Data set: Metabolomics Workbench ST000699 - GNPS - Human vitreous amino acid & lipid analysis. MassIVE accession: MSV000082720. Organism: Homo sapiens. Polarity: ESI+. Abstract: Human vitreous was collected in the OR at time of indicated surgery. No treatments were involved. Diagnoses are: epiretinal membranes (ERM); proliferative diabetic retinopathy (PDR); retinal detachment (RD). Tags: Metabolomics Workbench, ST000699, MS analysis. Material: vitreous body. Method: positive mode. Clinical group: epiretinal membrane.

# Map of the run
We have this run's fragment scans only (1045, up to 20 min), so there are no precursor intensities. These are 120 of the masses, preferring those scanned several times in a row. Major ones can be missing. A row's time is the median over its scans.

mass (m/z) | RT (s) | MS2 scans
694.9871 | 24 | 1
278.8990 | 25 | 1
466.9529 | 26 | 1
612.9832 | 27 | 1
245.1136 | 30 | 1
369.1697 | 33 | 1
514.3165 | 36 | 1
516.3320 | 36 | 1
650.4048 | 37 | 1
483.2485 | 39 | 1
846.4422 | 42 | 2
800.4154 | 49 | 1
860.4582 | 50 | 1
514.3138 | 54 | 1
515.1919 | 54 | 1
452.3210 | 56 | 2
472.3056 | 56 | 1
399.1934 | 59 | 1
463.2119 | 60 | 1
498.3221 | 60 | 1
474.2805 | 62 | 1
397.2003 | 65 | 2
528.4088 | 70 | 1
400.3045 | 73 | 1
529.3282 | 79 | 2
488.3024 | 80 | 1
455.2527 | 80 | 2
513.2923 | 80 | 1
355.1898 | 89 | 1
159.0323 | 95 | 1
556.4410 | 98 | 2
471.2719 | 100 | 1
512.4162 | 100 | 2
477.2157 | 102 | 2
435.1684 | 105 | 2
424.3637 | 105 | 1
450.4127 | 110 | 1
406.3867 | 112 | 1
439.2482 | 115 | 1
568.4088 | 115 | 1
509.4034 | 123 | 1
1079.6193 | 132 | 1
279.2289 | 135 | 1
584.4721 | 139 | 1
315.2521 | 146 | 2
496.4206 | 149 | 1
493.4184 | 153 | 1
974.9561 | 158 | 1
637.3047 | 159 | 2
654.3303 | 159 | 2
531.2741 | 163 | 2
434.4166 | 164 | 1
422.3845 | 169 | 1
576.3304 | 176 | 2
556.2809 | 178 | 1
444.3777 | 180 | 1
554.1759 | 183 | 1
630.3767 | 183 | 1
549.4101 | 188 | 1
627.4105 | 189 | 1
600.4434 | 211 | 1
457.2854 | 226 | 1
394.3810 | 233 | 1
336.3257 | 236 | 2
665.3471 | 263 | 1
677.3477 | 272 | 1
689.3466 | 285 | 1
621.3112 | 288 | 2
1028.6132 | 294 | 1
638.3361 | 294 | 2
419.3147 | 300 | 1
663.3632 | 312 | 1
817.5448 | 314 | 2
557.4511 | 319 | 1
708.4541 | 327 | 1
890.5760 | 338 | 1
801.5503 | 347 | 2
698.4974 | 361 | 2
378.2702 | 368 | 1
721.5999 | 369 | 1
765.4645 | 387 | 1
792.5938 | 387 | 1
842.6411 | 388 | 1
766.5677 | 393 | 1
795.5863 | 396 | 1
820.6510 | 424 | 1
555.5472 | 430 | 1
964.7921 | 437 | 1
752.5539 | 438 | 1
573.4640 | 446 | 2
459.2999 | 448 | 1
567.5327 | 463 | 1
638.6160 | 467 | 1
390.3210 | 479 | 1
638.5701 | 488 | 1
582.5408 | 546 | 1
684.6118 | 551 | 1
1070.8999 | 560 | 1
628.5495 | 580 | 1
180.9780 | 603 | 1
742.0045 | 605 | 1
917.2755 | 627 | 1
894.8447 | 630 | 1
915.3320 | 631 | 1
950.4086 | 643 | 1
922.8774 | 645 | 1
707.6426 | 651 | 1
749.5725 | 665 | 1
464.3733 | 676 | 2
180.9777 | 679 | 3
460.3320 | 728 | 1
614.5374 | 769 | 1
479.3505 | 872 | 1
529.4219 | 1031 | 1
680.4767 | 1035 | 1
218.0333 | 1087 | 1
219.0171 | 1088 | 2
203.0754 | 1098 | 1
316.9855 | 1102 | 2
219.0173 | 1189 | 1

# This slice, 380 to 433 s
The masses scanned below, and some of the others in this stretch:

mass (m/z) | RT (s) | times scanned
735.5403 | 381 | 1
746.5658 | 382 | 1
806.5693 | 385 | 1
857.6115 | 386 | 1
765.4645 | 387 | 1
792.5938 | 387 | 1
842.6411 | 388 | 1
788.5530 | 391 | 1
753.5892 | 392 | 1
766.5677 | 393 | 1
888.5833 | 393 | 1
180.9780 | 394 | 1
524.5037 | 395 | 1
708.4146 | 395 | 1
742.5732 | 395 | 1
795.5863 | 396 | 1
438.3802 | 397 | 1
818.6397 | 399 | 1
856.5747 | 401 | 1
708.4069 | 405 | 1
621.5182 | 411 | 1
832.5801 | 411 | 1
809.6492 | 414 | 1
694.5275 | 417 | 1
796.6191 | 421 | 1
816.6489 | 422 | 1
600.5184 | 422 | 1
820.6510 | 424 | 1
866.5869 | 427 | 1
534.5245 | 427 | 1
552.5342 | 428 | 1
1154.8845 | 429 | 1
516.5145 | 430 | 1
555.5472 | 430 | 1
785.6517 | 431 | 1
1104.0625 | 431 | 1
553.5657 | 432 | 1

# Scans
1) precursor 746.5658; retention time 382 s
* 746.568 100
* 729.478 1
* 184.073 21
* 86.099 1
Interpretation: Likely formula C41H80NO8P ([M+H]+, ion C41H81NO8P+). Class: Glycerophospholipids.
Peak formulas, by exact mass: 184.073: C5H15NO4P+; 746.568: C41H81NO8P+ (precursor)

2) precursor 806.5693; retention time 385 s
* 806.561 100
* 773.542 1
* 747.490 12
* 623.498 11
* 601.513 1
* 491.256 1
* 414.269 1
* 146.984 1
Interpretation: Likely the lipid PC 36:3 (C44H82NO8P, [M+Na]+).
Peak formulas, by exact mass: 146.984: C4H4O4P+; 491.256: C25H41NaO6P+; 747.490: C41H73NaO8P+; 806.561: C44H82NNaO8P+ (precursor)

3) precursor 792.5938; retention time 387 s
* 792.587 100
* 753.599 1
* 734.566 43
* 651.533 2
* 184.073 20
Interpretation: Likely formula C46H82NO7P ([M+H]+, ion C46H83NO7P+). Class: Glycerophospholipids.
Peak formulas, by exact mass: 184.073: C5H15NO4P+; 734.566: C44H79O6P+•; 792.587: C46H83NO7P+ (precursor)

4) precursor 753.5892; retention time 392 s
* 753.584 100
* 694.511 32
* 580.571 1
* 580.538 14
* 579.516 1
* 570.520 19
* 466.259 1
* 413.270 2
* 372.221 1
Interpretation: Likely formula C41H83N2O6P ([M+Na]+, ion C41H83N2NaO6P+). Class: Sphingolipids.
Peak formulas, by exact mass: 694.511: C38H74NNaO6P+; 753.584: C41H83N2NaO6P+ (precursor)

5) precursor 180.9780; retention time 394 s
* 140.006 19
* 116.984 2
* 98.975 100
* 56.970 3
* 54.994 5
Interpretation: Likely inorganic or metal-containing ion.

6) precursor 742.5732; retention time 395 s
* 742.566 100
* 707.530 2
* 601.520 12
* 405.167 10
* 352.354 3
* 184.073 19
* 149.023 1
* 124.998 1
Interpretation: Lipid: PC O-34:3 (C42H80NO7P, [M+H]+).
Peak formulas, by exact mass: 184.073: C5H15NO4P+; 601.520: C39H69O4+

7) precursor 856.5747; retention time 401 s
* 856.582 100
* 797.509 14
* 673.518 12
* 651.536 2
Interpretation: Likely formula C48H84NO8P ([M+Na]+, ion C48H84NNaO8P+). Class: Glycerophospholipids.
Peak formulas, by exact mass: 797.509: C45H75NaO8P+; 856.582: C48H84NNaO8P+ (precursor)

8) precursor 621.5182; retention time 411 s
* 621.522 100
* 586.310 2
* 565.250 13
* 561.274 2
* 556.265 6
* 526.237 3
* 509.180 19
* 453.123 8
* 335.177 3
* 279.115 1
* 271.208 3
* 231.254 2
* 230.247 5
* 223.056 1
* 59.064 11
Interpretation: Best ion formula, uncertain: C37H69N2O5+. This ion alone may not settle the call.

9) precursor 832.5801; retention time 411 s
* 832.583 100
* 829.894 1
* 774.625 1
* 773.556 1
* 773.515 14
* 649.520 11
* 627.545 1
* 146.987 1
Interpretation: Likely formula C46H84NO8P ([M+Na]+, ion C46H84NNaO8P+). Class: Glycerophospholipids.
Peak formulas, by exact mass: 773.515: C43H75NaO8P+; 832.583: C46H84NNaO8P+ (precursor)

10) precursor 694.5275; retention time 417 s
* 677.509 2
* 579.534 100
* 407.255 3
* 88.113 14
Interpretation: Formula candidates: C37H78NO6P2+, score 0.09.

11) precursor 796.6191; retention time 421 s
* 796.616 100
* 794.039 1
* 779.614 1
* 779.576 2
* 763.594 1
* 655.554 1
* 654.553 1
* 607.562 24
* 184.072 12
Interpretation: ether phosphatidylcholine; PC O-38:4; C46H86NO7P; [M+H]+.
Peak formulas, by exact mass: 184.072: C5H15NO4P+; 796.616: C46H87NO7P+ (precursor)

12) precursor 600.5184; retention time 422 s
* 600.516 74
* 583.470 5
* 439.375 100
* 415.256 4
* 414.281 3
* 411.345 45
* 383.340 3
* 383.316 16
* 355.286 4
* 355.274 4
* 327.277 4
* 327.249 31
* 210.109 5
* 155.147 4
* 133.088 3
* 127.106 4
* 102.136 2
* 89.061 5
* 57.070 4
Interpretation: triacylglycerol; TG 32:0; C35H66O6; [M+NH4]+. Only the total of carbons and double bonds is known.
Peak formulas, by exact mass: 383.316: C23H43O4+; 411.345: C25H47O4+; 600.516: C35H70NO6+ (precursor)

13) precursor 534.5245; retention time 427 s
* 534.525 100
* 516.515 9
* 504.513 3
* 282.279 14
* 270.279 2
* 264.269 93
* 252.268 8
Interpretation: Ion formula C35H68NO2+; adduct and structure open. Class: Sphingolipids.
Peak formulas, by exact mass: 252.268: C17H34N+; 264.269: C18H34N+; 282.279: C18H36NO+; 516.515: C35H66NO+; 534.525: C35H68NO2+ (precursor)

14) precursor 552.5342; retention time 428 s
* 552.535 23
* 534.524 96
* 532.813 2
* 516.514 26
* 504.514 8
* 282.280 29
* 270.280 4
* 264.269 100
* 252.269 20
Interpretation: The fragments point to ceramide: Cer 18:1;O2/17:0, C35H69NO3, [M+H]+.
Peak formulas, by exact mass: 252.269: C17H34N+; 264.269: C18H34N+; 270.280: C17H36NO+; 282.280: C18H36NO+; 504.514: C34H66NO+; 516.514: C35H66NO+; 534.524: C35H68NO2+; 552.535: C35H70NO3+ (precursor)

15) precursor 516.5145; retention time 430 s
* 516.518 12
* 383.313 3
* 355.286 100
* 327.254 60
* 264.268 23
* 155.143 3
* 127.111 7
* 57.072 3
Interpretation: Ion formula C35H66NO+; adduct and structure open. This ion alone may not settle the call. Some main peaks are unassigned, so the spectrum may be mixed.

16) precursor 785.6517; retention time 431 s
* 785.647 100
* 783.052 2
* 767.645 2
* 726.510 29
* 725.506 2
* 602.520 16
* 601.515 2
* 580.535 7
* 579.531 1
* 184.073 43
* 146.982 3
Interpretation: [M+H]+ of SM 40:2;O2, C45H89N2O6P.
Peak formulas, by exact mass: 184.073: C5H15NO4P+; 767.645: C45H88N2O5P+; 785.647: C45H90N2O6P+ (precursor)

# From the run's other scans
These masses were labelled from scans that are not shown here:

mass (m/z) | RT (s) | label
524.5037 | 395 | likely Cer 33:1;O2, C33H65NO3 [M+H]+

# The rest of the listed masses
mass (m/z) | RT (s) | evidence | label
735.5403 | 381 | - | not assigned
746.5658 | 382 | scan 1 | probably C41H80NO8P [M+H]+
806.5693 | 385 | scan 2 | likely PC 36:3, C44H82NO8P [M+Na]+
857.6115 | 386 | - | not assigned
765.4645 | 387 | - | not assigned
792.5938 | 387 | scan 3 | probably C46H82NO7P [M+H]+
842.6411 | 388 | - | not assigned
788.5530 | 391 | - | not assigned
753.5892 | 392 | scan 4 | probably C41H83N2O6P [M+Na]+
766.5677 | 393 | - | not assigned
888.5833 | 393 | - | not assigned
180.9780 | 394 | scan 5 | probably an inorganic or metal-containing ion
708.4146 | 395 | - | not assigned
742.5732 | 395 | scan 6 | PC O-34:3, C42H80NO7P [M+H]+
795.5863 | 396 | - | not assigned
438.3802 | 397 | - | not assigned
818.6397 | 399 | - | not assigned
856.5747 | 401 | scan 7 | probably C48H84NO8P [M+Na]+
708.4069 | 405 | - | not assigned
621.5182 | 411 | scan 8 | tentatively C37H69N2O5+
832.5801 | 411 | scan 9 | probably C46H84NO8P [M+Na]+
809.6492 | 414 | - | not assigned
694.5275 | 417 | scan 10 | not assigned
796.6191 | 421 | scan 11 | PC O-38:4, C46H86NO7P [M+H]+
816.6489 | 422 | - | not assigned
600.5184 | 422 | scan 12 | TG 32:0, C35H66O6 [M+NH4]+
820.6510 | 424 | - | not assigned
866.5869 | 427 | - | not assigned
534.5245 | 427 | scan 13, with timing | probably [M+H-H2O]+ of the molecule that gives 552.5342 (Cer 18:1;O2/17:0)
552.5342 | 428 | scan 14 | Cer 18:1;O2/17:0, C35H69NO3 [M+H]+
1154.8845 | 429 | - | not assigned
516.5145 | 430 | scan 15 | probably C35H66NO+ (the spectrum may be mixed)
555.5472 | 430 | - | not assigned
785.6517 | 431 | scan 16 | SM 40:2;O2, C45H89N2O6P [M+H]+
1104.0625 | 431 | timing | probably [2M+H]+ of the molecule that gives 552.5342 (Cer 18:1;O2/17:0)
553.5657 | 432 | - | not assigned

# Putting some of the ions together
- At 428 s, 3 masses probably come from one molecule, Cer 18:1;O2/17:0 (C35H69NO3): 552.5342 [M+H]+, 534.5245 [M+H-H2O]+ and 1104.0625 [2M+H]+.